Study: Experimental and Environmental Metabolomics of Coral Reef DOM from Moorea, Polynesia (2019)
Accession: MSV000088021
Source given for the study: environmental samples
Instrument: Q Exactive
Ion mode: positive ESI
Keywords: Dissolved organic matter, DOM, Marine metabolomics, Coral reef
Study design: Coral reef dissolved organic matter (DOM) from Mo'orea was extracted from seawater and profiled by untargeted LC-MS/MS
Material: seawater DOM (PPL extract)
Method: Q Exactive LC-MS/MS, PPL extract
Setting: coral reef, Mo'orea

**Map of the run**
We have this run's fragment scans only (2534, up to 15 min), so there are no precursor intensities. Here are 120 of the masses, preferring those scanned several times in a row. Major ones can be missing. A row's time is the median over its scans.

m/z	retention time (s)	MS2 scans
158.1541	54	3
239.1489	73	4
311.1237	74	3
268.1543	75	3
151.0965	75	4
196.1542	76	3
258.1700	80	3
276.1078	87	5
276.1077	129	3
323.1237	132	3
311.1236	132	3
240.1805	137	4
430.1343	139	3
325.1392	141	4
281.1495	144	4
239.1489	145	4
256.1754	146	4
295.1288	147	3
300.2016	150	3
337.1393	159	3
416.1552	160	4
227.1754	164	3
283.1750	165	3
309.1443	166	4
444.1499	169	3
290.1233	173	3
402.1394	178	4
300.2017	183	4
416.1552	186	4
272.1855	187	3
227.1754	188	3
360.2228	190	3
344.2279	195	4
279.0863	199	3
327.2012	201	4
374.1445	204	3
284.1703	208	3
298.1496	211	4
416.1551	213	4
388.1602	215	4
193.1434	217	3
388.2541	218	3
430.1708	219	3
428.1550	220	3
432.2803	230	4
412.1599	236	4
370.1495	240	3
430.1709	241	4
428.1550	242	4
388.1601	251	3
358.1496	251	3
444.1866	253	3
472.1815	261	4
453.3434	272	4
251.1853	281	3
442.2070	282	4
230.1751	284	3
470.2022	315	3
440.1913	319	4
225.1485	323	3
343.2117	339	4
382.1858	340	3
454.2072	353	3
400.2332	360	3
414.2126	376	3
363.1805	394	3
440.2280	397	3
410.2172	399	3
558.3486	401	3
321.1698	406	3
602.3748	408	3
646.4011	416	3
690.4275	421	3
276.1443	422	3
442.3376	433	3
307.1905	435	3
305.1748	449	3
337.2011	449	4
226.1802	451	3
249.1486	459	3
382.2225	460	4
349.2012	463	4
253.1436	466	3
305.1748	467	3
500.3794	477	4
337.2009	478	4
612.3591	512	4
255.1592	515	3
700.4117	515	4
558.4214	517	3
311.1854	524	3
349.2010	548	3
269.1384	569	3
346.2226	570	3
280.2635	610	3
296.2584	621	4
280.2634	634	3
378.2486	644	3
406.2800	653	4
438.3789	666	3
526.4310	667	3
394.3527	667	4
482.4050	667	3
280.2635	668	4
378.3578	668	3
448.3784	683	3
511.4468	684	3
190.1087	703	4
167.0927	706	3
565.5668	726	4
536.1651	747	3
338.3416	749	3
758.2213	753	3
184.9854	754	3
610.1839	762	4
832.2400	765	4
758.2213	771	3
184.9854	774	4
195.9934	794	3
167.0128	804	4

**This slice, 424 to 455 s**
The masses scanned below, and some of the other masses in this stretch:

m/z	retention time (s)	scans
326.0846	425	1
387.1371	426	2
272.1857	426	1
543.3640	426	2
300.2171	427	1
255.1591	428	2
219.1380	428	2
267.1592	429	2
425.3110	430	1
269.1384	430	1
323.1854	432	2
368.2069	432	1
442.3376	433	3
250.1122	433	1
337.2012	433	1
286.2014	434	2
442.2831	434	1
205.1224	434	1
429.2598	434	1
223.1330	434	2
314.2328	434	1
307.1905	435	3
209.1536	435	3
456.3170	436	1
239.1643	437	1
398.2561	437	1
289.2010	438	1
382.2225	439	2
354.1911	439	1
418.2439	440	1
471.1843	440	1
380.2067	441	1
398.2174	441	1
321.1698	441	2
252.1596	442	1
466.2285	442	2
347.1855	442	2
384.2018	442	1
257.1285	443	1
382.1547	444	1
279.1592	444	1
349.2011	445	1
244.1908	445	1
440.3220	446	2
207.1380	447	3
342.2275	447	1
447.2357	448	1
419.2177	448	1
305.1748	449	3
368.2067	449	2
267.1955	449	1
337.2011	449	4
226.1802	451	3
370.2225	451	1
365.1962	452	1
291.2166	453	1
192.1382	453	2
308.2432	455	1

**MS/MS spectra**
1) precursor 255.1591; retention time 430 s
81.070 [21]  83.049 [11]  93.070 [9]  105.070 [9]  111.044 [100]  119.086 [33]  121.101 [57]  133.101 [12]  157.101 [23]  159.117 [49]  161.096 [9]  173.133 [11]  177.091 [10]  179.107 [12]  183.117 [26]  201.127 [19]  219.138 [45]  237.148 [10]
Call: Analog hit: 7-methylidene-10-oxo-4-propan-2-ylundec-5-enoic acid | C=C(C=CC(CCC(=O)O)C(C)C)CCC(C)=O | [M+H]+ | delta +1.9793 | +O -CH2. That gives C14H22O4 ([M+H]+). The scaffold is a hypothesis.
Peaks:
  237.148 C14H21O3+ loss of H2O
  219.138 C14H19O2+ loss of 2 H2O
  201.127 C14H17O+ loss of 3 H2O
  179.107 C11H15O2+ loss of C3H8O2
  177.091 C11H13O2+
  173.133 C13H17+
  161.096 C11H13O+
  159.117 C12H15+
  157.101 C12H13+
  133.101 C10H13+
  121.101 C9H13+
  119.086 C9H11+
  111.044 C6H7O2+
  105.070 C8H9+
  93.070 C7H9+
  83.049 C5H7O+
  81.070 C6H9+

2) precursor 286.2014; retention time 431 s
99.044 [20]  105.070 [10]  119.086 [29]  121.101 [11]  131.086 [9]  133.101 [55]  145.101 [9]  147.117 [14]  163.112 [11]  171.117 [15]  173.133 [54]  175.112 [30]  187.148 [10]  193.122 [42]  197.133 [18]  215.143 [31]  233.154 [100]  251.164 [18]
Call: Level 3: related to the [M+NH4]+ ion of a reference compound, CC(=CC1CCC(C)C2CCC3(C)OC123)C(=O)O, with +H2O (+18.0106 Da). That gives C15H28NO4+. The formula is firmer than the structure.
Peaks:
  251.164 C15H23O3+ loss of H2O + NH3
  233.154 C15H21O2+ loss of 2 H2O + NH3
  215.143 C15H19O+
  197.133 C15H17+
  193.122 C12H17O2+
  187.148 C14H19+
  175.112 C12H15O+
  173.133 C13H17+
  171.117 C13H15+
  147.117 C11H15+
  145.101 C11H13+
  133.101 C10H13+
  131.086 C10H11+
  121.101 C9H13+
  119.086 C9H11+
  105.070 C8H9+

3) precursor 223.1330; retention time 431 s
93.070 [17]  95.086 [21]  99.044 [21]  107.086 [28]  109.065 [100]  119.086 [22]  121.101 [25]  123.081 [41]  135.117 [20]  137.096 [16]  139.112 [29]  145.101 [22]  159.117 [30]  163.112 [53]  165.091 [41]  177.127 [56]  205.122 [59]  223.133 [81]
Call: Level 3: related to the [M+H-H2O]+ ion of 2-(6-hydroxy-6-methyloctyl)-2H-furan-5-one, CCC(C)(O)CCCCCC1C=CC(=O)O1, with +O -H2 (+13.9793 Da). That gives C13H19O3+. The scaffold is a hypothesis.
Peaks:
  223.133 precursor
  205.122 C13H17O2+ loss of H2O
  177.127 C12H17O+ loss of CH2O2
  163.112 C11H15O+ loss of C2H4O2
  145.101 C11H13+ loss of C2H6O3
  137.096 C9H13O+ loss of C4H6O2
  135.117 C10H15+ loss of C3H4O3
  123.081 C8H11O+
  121.101 C9H13+
  119.086 C9H11+
  109.065 C7H9O+
  107.086 C8H11+
  99.044 C5H7O2+
  95.086 C7H11+
  93.070 C7H9+

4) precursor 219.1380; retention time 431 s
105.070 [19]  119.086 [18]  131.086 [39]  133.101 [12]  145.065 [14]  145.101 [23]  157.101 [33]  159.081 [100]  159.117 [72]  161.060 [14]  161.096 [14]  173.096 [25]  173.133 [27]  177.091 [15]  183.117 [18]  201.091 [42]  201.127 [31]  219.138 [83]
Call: Comes out with scan 1, and together they fit one molecule, C14H22O4, as [M+H]+ there and [M+H-2H2O]+ here. So this ion is probably C14H19O2+.
Peaks:
  219.138 precursor
  201.127 C14H17O+ loss of H2O
  183.117 C14H15+ loss of 2 H2O
  177.091 C11H13O2+ loss of C3H6
  173.133 C13H17+ loss of CH2O2
  173.096 C12H13O+ loss of C2H6O
  161.096 C11H13O+ loss of C3H6O
  161.060 C10H9O2+ loss of C4H10
  159.117 C12H15+ loss of C2H4O2
  159.081 C11H11O+ loss of C3H8O
  157.101 C12H13+ loss of C2H6O2
  145.101 C11H13+ loss of C3H6O2
  145.065 C10H9O+ loss of C4H10O
  133.101 C10H13+ loss of C4H6O2
  131.086 C10H11+ loss of C4H8O2
  119.086 C9H11+
  105.070 C8H9+

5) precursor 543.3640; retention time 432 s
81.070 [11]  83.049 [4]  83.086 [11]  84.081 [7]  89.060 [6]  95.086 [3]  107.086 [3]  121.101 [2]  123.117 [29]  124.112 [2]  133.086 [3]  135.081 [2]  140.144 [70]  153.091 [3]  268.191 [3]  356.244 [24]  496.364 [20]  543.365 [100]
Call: Ion formula C28H51N2O8+; adduct and structure open. (p = 0.93).
Peaks:
  543.365 precursor
  356.244 C19H34NO5+
  140.144 C9H18N+
  123.117 C9H15+
  107.086 C8H11+
  95.086 C7H11+
  84.081 C5H10N+
  83.086 C6H11+
  83.049 C5H7O+
  81.070 C6H9+

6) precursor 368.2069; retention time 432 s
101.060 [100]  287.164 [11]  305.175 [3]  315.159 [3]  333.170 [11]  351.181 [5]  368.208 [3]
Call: Ion formula C19H30NO6+; adduct and structure open. (p = 1.00).
Peaks:
  368.208 precursor
  351.181 C19H27O6+ loss of NH3
  333.170 C19H25O5+ loss of H2O + NH3
  287.164 C18H23O3+
  101.060 C5H9O2+

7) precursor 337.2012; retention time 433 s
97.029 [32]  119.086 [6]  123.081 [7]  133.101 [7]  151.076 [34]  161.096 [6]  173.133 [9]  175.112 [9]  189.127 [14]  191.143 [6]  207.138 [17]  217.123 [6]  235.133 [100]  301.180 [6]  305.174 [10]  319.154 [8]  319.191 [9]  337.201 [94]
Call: Ion formula C19H29O5+; adduct and structure open. (p = 1.00).
Peaks:
  337.201 precursor
  319.191 C19H27O4+ loss of H2O
  305.174 C18H25O4+ loss of CH4O
  301.180 C19H25O3+ loss of 2 H2O
  235.133 C14H19O3+
  217.123 C14H17O2+
  207.138 C13H19O2+
  191.143 C13H19O+
  189.127 C13H17O+
  175.112 C12H15O+
  173.133 C13H17+
  161.096 C11H13O+
  151.076 C9H11O2+
  133.101 C10H13+
  123.081 C8H11O+
  119.086 C9H11+
  97.029 C5H5O2+

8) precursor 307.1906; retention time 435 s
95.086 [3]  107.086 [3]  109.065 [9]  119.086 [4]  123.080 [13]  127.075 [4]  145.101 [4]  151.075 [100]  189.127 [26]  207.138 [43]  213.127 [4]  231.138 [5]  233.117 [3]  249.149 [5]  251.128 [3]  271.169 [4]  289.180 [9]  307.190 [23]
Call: Ion formula C18H27O4+; adduct and structure open. (p = 1.00).
Peaks:
  307.190 precursor
  289.180 C18H25O3+ loss of H2O
  271.169 C18H23O2+ loss of 2 H2O
  249.149 C15H21O3+ loss of C3H6O
  231.138 C15H19O2+ loss of C3H8O2
  207.138 C13H19O2+
  189.127 C13H17O+
  151.075 C9H11O2+
  145.101 C11H13+
  123.080 C8H11O+
  119.086 C9H11+
  109.065 C7H9O+

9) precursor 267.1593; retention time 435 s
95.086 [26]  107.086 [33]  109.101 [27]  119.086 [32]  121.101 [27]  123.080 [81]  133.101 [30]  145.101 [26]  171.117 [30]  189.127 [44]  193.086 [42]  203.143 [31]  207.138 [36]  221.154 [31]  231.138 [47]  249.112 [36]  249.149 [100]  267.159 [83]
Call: Ion formula C15H23O4+; adduct and structure open. (p = 1.00).
Peaks:
  267.159 precursor
  249.149 C15H21O3+ loss of H2O
  231.138 C15H19O2+ loss of 2 H2O
  221.154 C14H21O2+ loss of CH2O2
  207.138 C13H19O2+ loss of C2H4O2
  203.143 C14H19O+ loss of CH2O2 + H2O
  193.086 C11H13O3+ loss of C4H10O
  189.127 C13H17O+ loss of C2H6O3
  171.117 C13H15+
  145.101 C11H13+
  133.101 C10H13+
  123.080 C8H11O+
  121.101 C9H13+
  119.086 C9H11+
  109.101 C8H13+
  107.086 C8H11+
  95.086 C7H11+

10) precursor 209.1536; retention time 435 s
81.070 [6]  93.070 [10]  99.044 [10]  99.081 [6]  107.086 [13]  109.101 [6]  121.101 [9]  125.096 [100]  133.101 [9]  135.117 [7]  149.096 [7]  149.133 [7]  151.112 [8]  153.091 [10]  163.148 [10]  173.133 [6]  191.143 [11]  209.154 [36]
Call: Ion formula C13H21O2+; adduct and structure open. (p = 1.00).
Peaks:
  209.154 precursor
  191.143 C13H19O+ loss of H2O
  173.133 C13H17+ loss of 2 H2O
  163.148 C12H19+ loss of CH2O2
  153.091 C9H13O2+ loss of C4H8
  151.112 C10H15O+ loss of C3H6O
  149.133 C11H17+ loss of C2H4O2
  149.096 C10H13O+ loss of C3H8O
  135.117 C10H15+ loss of C3H6O2
  133.101 C10H13+ loss of C3H8O2
  125.096 C8H13O+ loss of C5H8O
  121.101 C9H13+ loss of C4H8O2
  109.101 C8H13+
  107.086 C8H11+
  99.081 C6H11O+
  99.044 C5H7O2+
  93.070 C7H9+
  81.070 C6H9+

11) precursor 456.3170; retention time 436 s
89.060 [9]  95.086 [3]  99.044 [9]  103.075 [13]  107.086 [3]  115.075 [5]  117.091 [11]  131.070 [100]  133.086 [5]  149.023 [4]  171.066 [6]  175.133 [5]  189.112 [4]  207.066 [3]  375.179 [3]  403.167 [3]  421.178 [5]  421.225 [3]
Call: Likely formula C21H42O9 ([M+NH4]+, ion C21H46NO9+). (p = 0.91).
Peaks:
  175.133 C9H19O3+
  171.066 C8H11O4+
  133.086 C6H13O3+
  131.070 C6H11O3+
  117.091 C6H13O2+
  115.075 C6H11O2+
  103.075 C5H11O2+
  99.044 C5H7O2+
  89.060 C4H9O2+
Possible structures for C21H42O9 [M+NH4]+ (probability):
  CC(O)COC(C)COC(C)COC(C)COC(C)COC(C)COC(C)C(=O)O (in silico): 19%
  CC(O)COC(C)COC(C)COC(C)COC(C)COC(C)COCCC(=O)O: 8%
  not listed: 73%

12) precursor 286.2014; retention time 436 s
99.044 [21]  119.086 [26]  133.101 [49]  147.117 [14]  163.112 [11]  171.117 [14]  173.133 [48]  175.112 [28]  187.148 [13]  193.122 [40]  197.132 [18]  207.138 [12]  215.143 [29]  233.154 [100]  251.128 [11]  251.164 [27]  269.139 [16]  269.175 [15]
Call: Ion formula C15H28NO4+; adduct and structure open. (p = 1.00).
Peaks:
  269.175 C15H25O4+ loss of NH3
  251.164 C15H23O3+ loss of H2O + NH3
  233.154 C15H21O2+ loss of 2 H2O + NH3
  215.143 C15H19O+
  207.138 C13H19O2+
  197.132 C15H17+
  193.122 C12H17O2+
  187.148 C14H19+
  175.112 C12H15O+
  173.133 C13H17+
  171.117 C13H15+
  147.117 C11H15+
  133.101 C10H13+
  119.086 C9H11+
  99.044 C5H7O2+

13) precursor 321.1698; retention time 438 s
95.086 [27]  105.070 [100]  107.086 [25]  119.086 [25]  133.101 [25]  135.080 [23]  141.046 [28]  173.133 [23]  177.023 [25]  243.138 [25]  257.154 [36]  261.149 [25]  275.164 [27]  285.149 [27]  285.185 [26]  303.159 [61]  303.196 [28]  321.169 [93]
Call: Ion formula C18H25O5+; adduct and structure open. (p = 1.00).
Peaks:
  321.169 precursor
  303.159 C18H23O4+ loss of H2O
  285.149 C18H21O3+ loss of 2 H2O
  275.164 C17H23O3+ loss of CH2O2
  261.149 C16H21O3+ loss of C2H4O2
  257.154 C17H21O2+ loss of CH2O2 + H2O
  243.138 C16H19O2+ loss of C2H6O3
  173.133 C13H17+
  135.080 C9H11O+
  133.101 C10H13+
  119.086 C9H11+
  107.086 C8H11+
  105.070 C8H9+
  95.086 C7H11+

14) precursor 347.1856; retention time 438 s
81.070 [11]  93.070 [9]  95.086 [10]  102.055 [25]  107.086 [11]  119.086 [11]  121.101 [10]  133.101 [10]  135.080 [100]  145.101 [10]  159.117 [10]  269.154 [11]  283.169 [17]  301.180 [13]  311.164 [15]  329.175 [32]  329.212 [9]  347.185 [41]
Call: Ion formula C20H27O5+; adduct and structure open. (p = 1.00).
Peaks:
  347.185 precursor
  329.175 C20H25O4+ loss of H2O
  311.164 C20H23O3+ loss of 2 H2O
  301.180 C19H25O3+ loss of CH2O2
  283.169 C19H23O2+ loss of CH2O2 + H2O
  269.154 C18H21O2+ loss of C2H6O3
  159.117 C12H15+
  145.101 C11H13+
  135.080 C9H11O+
  133.101 C10H13+
  121.101 C9H13+
  119.086 C9H11+
  107.086 C8H11+
  95.086 C7H11+
  93.070 C7H9+
  81.070 C6H9+

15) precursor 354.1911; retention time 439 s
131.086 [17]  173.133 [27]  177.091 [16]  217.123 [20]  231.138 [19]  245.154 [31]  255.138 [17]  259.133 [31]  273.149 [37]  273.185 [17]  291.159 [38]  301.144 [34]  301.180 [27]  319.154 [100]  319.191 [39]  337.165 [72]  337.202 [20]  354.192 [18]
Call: Likely formula C18H24O6 ([M+NH4]+, ion C18H28NO6+). (p = 0.95).
Peaks:
  354.192 precursor
  337.165 C18H25O6+ loss of NH3
  319.154 C18H23O5+ loss of H2O + NH3
  301.144 C18H21O4+ loss of 2 H2O + NH3
  291.159 C17H23O4+ loss of CH5NO2
  273.149 C17H21O3+
  259.133 C16H19O3+
  255.138 C17H19O2+
  245.154 C16H21O2+
  231.138 C15H19O2+
  217.123 C14H17O2+
  177.091 C11H13O2+
  173.133 C13H17+
  131.086 C10H11+

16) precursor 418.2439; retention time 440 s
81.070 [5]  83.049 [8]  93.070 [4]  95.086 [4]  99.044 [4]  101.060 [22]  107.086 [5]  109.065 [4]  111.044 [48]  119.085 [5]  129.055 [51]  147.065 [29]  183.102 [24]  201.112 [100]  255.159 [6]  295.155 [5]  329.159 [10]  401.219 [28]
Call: Ion formula C20H36NO8+; adduct and structure open. (p = 1.00).
Peaks:
  255.159 C14H23O4+
  201.112 C10H17O4+
  183.102 C10H15O3+
  147.065 C6H11O4+
  129.055 C6H9O3+
  119.085 C9H11+
  111.044 C6H7O2+
  109.065 C7H9O+
  107.086 C8H11+
  101.060 C5H9O2+
  99.044 C5H7O2+
  95.086 C7H11+
  93.070 C7H9+
  83.049 C5H7O+
  81.070 C6H9+

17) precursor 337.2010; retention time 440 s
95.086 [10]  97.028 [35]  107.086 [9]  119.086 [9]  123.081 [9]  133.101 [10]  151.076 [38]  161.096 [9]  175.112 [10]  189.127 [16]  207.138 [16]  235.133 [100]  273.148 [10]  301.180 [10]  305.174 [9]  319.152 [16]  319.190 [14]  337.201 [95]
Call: Ion formula C19H29O5+; adduct and structure open. (p = 1.00).
Peaks:
  337.201 precursor
  319.190 C19H27O4+ loss of H2O
  305.174 C18H25O4+ loss of CH4O
  301.180 C19H25O3+ loss of 2 H2O
  273.148 C17H21O3+
  235.133 C14H19O3+
  207.138 C13H19O2+
  189.127 C13H17O+
  175.112 C12H15O+
  161.096 C11H13O+
  151.076 C9H11O2+
  133.101 C10H13+
  123.081 C8H11O+
  119.086 C9H11+
  107.086 C8H11+
  97.028 C5H5O2+
  95.086 C7H11+

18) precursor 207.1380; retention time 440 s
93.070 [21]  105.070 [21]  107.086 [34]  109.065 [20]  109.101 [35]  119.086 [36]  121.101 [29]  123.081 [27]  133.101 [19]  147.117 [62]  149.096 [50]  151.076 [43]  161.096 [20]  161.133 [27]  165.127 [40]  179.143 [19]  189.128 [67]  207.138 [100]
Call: Ion formula C13H19O2+; adduct and structure open. (p = 1.00).
Peaks:
  207.138 precursor
  189.128 C13H17O+ loss of H2O
  179.143 C12H19O+ loss of CO
  165.127 C11H17O+ loss of C2H2O
  161.133 C12H17+ loss of CH2O2
  161.096 C11H13O+ loss of C2H6O
  151.076 C9H11O2+ loss of C4H8
  149.096 C10H13O+ loss of C3H6O
  147.117 C11H15+ loss of C2H4O2
  133.101 C10H13+ loss of C3H6O2
  123.081 C8H11O+ loss of C5H8O
  121.101 C9H13+ loss of C4H6O2
  119.086 C9H11+ loss of C4H8O2
  109.101 C8H13+ loss of C5H6O2
  109.065 C7H9O+ loss of C6H10O
  107.086 C8H11+
  105.070 C8H9+
  93.070 C7H9+

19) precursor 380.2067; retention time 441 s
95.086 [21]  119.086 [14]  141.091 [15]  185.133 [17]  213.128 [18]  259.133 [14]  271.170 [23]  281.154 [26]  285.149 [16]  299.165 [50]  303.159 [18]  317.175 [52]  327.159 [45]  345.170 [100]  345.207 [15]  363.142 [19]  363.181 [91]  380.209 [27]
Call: Likely formula C20H26O6 ([M+NH4]+, ion C20H30NO6+). (p = 0.96).
Peaks:
  380.209 precursor
  363.181 C20H27O6+ loss of NH3
  345.170 C20H25O5+ loss of H2O + NH3
  327.159 C20H23O4+ loss of 2 H2O + NH3
  317.175 C19H25O4+ loss of CH5NO2
  303.159 C18H23O4+ loss of C2H7NO2
  299.165 C19H23O3+
  285.149 C18H21O3+
  281.154 C19H21O2+
  271.170 C18H23O2+
  259.133 C16H19O3+
  213.128 C15H17O+
  185.133 C14H17+
  141.091 C8H13O2+
  119.086 C9H11+
  95.086 C7H11+

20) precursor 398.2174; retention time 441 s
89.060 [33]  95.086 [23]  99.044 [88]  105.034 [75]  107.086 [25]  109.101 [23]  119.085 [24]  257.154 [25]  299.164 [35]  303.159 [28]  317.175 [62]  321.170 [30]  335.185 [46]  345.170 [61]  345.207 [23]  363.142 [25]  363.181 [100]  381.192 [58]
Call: Likely formula C20H28O7 ([M+NH4]+, ion C20H32NO7+). (p = 0.94).
Peaks:
  381.192 C20H29O7+ loss of NH3
  363.181 C20H27O6+ loss of H2O + NH3
  345.170 C20H25O5+ loss of 2 H2O + NH3
  335.185 C19H27O5+ loss of CH5NO2
  321.170 C18H25O5+ loss of C2H7NO2
  317.175 C19H25O4+
  303.159 C18H23O4+
  299.164 C19H23O3+
  257.154 C17H21O2+
  119.085 C9H11+
  109.101 C8H13+
  107.086 C8H11+
  105.034 C7H5O+
  99.044 C5H7O2+
  95.086 C7H11+
  89.060 C4H9O2+

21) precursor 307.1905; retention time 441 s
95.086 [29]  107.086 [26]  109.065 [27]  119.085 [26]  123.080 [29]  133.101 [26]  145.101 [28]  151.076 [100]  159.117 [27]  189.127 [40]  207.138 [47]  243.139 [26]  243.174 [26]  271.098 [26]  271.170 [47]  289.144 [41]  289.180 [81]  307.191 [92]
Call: Ion formula C18H27O4+; adduct and structure open. (p = 1.00).
Peaks:
  307.191 precursor
  289.180 C18H25O3+ loss of H2O
  271.170 C18H23O2+ loss of 2 H2O
  243.174 C17H23O+ loss of CH2O2 + H2O
  243.139 C16H19O2+
  207.138 C13H19O2+
  189.127 C13H17O+
  159.117 C12H15+
  151.076 C9H11O2+
  145.101 C11H13+
  133.101 C10H13+
  123.080 C8H11O+
  119.085 C9H11+
  109.065 C7H9O+
  107.086 C8H11+
  95.086 C7H11+

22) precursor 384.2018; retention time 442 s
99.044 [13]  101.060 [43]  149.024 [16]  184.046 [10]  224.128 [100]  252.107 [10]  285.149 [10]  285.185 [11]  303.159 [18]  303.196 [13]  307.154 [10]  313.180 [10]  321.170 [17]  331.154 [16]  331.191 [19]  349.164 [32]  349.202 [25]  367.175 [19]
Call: Ion formula C19H30NO7+; adduct and structure open. (p = 1.00).
Peaks:
  367.175 C19H27O7+ loss of NH3
  349.164 C19H25O6+ loss of H2O + NH3
  331.154 C19H23O5+ loss of 2 H2O + NH3
  321.170 C18H25O5+ loss of CH5NO2
  307.154 C17H23O5+ loss of C2H7NO2
  303.159 C18H23O4+
  285.149 C18H21O3+
  252.107 C9H18NO7+
  224.128 C12H18NO3+
  184.046 C4H10NO7+
  149.024 C8H5O3+
  101.060 C5H9O2+
  99.044 C5H7O2+

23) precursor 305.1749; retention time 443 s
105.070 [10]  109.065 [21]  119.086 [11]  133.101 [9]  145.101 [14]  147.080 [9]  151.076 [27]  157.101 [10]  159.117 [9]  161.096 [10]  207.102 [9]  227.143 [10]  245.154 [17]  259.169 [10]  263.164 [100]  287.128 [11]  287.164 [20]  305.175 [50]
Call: Ion formula C18H25O4+; adduct and structure open. (p = 1.00).
Peaks:
  305.175 precursor
  287.164 C18H23O3+ loss of H2O
  263.164 C16H23O3+ loss of C2H2O
  259.169 C17H23O2+ loss of CH2O2
  245.154 C16H21O2+ loss of C2H4O2
  227.143 C16H19O+ loss of C2H6O3
  207.102 C12H15O3+ loss of C6H10O
  161.096 C11H13O+
  159.117 C12H15+
  157.101 C12H13+
  151.076 C9H11O2+
  147.080 C10H11O+
  145.101 C11H13+
  133.101 C10H13+
  119.086 C9H11+
  109.065 C7H9O+
  105.070 C8H9+

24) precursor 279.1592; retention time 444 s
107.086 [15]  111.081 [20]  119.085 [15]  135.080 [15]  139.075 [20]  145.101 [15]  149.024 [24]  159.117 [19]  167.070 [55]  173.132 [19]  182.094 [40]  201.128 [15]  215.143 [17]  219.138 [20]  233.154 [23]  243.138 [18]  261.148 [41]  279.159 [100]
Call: Ion formula C16H23O4+; adduct and structure open. (p = 1.00).
Peaks:
  279.159 precursor
  261.148 C16H21O3+ loss of H2O
  243.138 C16H19O2+ loss of 2 H2O
  233.154 C15H21O2+ loss of CH2O2
  219.138 C14H19O2+ loss of C2H4O2
  215.143 C15H19O+ loss of CH2O2 + H2O
  201.128 C14H17O+ loss of C2H6O3
  182.094 C10H14O3+•
  173.132 C13H17+
  167.070 C9H11O3+
  159.117 C12H15+
  149.024 C8H5O3+
  145.101 C11H13+
  139.075 C8H11O2+
  135.080 C9H11O+
  119.085 C9H11+
  111.081 C7H11O+
  107.086 C8H11+

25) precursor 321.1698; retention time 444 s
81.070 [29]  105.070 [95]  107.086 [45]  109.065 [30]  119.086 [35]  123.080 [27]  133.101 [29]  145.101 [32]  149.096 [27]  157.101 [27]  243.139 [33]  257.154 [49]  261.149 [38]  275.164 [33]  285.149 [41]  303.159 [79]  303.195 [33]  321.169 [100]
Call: Ion formula C18H25O5+; adduct and structure open. (p = 1.00).
Peaks:
  321.169 precursor
  303.159 C18H23O4+ loss of H2O
  285.149 C18H21O3+ loss of 2 H2O
  275.164 C17H23O3+ loss of CH2O2
  261.149 C16H21O3+ loss of C2H4O2
  257.154 C17H21O2+ loss of CH2O2 + H2O
  243.139 C16H19O2+ loss of C2H6O3
  157.101 C12H13+
  149.096 C10H13O+
  145.101 C11H13+
  133.101 C10H13+
  123.080 C8H11O+
  119.086 C9H11+
  109.065 C7H9O+
  107.086 C8H11+
  105.070 C8H9+
  81.070 C6H9+

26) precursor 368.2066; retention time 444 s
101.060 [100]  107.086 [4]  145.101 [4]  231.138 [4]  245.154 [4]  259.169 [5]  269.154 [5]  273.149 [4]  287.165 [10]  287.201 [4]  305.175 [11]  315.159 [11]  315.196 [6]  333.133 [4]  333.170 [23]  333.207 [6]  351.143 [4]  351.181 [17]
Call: Likely formula C19H26O6 ([M+NH4]+, ion C19H30NO6+). (p = 0.97).
Peaks:
  351.181 C19H27O6+ loss of NH3
  333.170 C19H25O5+ loss of H2O + NH3
  315.159 C19H23O4+ loss of 2 H2O + NH3
  305.175 C18H25O4+ loss of CH5NO2
  287.165 C18H23O3+
  273.149 C17H21O3+
  269.154 C18H21O2+
  259.169 C17H23O2+
  145.101 C11H13+
  101.060 C5H9O2+

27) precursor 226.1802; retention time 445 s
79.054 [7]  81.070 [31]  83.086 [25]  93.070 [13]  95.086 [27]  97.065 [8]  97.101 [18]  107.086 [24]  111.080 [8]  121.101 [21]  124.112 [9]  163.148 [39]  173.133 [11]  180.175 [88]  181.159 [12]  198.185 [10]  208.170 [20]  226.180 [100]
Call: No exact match. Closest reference: Brassylic acid, O=C(O)CCCCCCCCCCCC(=O)O ([M+H-H2O]+ 227.1642), shifted by -0.9840 (+HN -O). Ion formula C13H24NO2+. Reads as O replaced by NH (such as acid to amide). Treat the relationship as a lead only.
Peaks:
  226.180 precursor
  208.170 C13H22NO+ loss of H2O
  181.159 C12H21O+ loss of CH3NO
  180.175 C12H22N+ loss of CH2O2
  173.133 C13H17+ loss of 2 H2O + NH3
  163.148 C12H19+ loss of CH5NO2
  124.112 C8H14N+
  121.101 C9H13+
  111.080 C7H11O+
  107.086 C8H11+
  97.101 C7H13+
  97.065 C6H9O+
  95.086 C7H11+
  93.070 C7H9+
  83.086 C6H11+
  81.070 C6H9+
  79.054 C6H7+

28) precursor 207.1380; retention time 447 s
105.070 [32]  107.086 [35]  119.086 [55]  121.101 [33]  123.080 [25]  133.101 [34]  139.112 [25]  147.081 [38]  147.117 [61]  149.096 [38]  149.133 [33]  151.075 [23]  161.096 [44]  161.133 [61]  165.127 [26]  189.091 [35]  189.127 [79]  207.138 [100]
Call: Ion formula C13H19O2+; adduct and structure open. (p = 1.00).
Peaks:
  207.138 precursor
  189.127 C13H17O+ loss of H2O
  165.127 C11H17O+ loss of C2H2O
  161.133 C12H17+ loss of CH2O2
  161.096 C11H13O+ loss of C2H6O
  151.075 C9H11O2+ loss of C4H8
  149.133 C11H17+ loss of C2H2O2
  149.096 C10H13O+ loss of C3H6O
  147.117 C11H15+ loss of C2H4O2
  147.081 C10H11O+ loss of C3H8O
  139.112 C9H15O+ loss of C4H4O
  133.101 C10H13+ loss of C3H6O2
  123.080 C8H11O+ loss of C5H8O
  121.101 C9H13+ loss of C4H6O2
  119.086 C9H11+ loss of C4H8O2
  107.086 C8H11+
  105.070 C8H9+

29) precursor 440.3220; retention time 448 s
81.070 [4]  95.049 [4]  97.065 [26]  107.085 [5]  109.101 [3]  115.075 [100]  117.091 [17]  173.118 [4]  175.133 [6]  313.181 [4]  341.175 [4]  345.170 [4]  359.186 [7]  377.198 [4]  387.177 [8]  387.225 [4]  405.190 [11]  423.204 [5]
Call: Likely formula C21H42O8 ([M+NH4]+, ion C21H46NO8+). (p = 0.94). Likely class: Organooxygen compounds.
Peaks:
  175.133 C9H19O3+
  173.118 C9H17O3+
  117.091 C6H13O2+
  115.075 C6H11O2+
  107.085 C8H11+
  97.065 C6H9O+
  95.049 C6H7O+
  81.070 C6H9+

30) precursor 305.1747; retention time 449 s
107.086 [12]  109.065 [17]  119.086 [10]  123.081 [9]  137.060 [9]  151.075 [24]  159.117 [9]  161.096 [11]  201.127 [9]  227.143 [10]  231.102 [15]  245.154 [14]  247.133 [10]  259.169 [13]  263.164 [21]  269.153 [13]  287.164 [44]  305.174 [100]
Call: Ion formula C18H25O4+; adduct and structure open. (p = 1.00).
Peaks:
  305.174 precursor
  287.164 C18H23O3+ loss of H2O
  269.153 C18H21O2+ loss of 2 H2O
  263.164 C16H23O3+ loss of C2H2O
  259.169 C17H23O2+ loss of CH2O2
  247.133 C15H19O3+ loss of C3H6O
  245.154 C16H21O2+ loss of C2H4O2
  231.102 C14H15O3+ loss of C4H10O
  227.143 C16H19O+ loss of C2H6O3
  201.127 C14H17O+
  161.096 C11H13O+
  159.117 C12H15+
  151.075 C9H11O2+
  137.060 C8H9O2+
  123.081 C8H11O+
  119.086 C9H11+
  109.065 C7H9O+
  107.086 C8H11+

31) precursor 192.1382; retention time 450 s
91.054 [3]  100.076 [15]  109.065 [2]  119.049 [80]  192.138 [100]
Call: C12H17NO, seen as [M+H]+; assigned to DEET, CCN(CC)C(=O)c1cccc(C)c1. (p = 0.94). Likely class: Benzene and substituted derivatives.
Peaks:
  192.138 precursor
  119.049 C8H7O+ loss of C4H11N
  100.076 C5H10NO+ loss of C7H8
Possible structures for C12H17NO [M+H]+ (probability):
  DEET, CCN(CC)C(=O)c1cccc(C)c1: 94%
  not listed: 6%

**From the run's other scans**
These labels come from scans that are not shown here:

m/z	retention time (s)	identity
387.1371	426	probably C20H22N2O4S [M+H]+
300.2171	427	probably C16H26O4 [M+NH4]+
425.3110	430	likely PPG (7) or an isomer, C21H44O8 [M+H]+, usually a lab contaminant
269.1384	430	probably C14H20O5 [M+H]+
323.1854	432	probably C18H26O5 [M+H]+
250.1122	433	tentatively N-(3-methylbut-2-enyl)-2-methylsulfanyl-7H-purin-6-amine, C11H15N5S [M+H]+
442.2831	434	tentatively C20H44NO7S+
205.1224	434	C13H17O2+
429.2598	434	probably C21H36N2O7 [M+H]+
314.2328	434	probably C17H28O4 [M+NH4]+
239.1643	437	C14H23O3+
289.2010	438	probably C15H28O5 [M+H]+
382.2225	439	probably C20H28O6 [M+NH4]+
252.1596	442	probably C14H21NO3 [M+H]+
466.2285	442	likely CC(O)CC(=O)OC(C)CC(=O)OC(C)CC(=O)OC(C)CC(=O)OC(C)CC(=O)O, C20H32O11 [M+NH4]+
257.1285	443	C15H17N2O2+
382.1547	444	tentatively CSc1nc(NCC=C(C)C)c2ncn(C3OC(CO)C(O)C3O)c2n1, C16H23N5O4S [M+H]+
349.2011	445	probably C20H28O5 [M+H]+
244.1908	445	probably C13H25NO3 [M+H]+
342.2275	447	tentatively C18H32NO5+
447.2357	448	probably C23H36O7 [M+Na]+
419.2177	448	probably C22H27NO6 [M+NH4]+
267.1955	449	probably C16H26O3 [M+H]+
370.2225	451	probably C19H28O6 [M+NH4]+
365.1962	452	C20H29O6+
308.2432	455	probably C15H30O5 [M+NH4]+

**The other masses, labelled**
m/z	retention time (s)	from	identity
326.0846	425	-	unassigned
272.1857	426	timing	probably [M+NH4]+ of the molecule that gives 255.1591 (C14H22O4)
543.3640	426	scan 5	C28H51N2O8+
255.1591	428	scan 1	probably C14H22O4 [M+H]+
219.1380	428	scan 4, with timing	probably [M+H-2H2O]+ of the molecule that gives 255.1591 (C14H22O4)
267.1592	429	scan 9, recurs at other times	C15H23O4+ (perhaps background, or a peak's tail)
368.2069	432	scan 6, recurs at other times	C19H30NO6+ (perhaps background, or a peak's tail)
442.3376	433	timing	probably [M+NH4]+ of the molecule that gives 425.3110 (likely PPG (7) or an isomer), usually a lab contaminant
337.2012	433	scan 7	C19H29O5+
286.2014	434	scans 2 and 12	C15H28NO4+
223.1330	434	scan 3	C13H19O3+
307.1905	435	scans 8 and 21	C18H27O4+
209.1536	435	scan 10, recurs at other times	C13H21O2+ (perhaps background, or a peak's tail)
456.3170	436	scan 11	probably C21H42O9 [M+NH4]+
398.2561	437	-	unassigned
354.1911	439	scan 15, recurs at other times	probably C18H24O6 [M+NH4]+ (perhaps background, or a peak's tail)
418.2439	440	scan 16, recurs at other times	C20H36NO8+ (perhaps background, or a peak's tail)
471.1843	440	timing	probably [M+Na]+ of the molecule that gives 466.2285 (C20H32O11)
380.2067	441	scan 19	probably C20H26O6 [M+NH4]+
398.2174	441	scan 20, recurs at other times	probably C20H28O7 [M+NH4]+ (perhaps background, or a peak's tail)
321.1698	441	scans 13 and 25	C18H25O5+
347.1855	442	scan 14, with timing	probably [M+H-H2O]+ of the molecule that gives 382.2225 (C20H28O6)
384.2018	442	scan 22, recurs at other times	C19H30NO7+ (perhaps background, or a peak's tail)
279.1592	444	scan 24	C16H23O4+
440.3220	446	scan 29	probably C21H42O8 [M+NH4]+
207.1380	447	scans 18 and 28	C13H19O2+
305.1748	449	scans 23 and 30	C18H25O4+
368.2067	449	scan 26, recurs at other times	probably C19H26O6 [M+NH4]+ (perhaps background, or a peak's tail)
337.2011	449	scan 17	C19H29O5+
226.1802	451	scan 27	C13H24NO2+
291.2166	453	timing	probably [M+H]+ of the molecule that gives 308.2432 (C15H30O5)
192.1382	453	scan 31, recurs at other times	DEET, C12H17NO [M+H]+ (perhaps background, or a peak's tail)

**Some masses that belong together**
- At 428 s, 3 masses probably come from one molecule, C14H22O4: 255.1591 [M+H]+, 272.1857 [M+NH4]+ and 219.1380 [M+H-2H2O]+.
- At 430 s, 2 masses probably come from one molecule, likely PPG (7) or an isomer (C21H44O8), usually a lab contaminant: 425.3110 [M+H]+ and 442.3376 [M+NH4]+.
- At 439 s, 2 masses probably come from one molecule, C20H28O6: 382.2225 [M+NH4]+ and 347.1855 [M+H-H2O]+.
- At 442 s, 2 masses probably come from one molecule, likely CC(O)CC(=O)OC(C)CC(=O)OC(C)CC(=O)OC(C)CC(=O)OC(C)CC(=O)O (C20H32O11): 466.2285 [M+NH4]+ and 471.1843 [M+Na]+.
- At 455 s, 2 masses probably come from one molecule, C15H30O5: 308.2432 [M+NH4]+ and 291.2166 [M+H]+.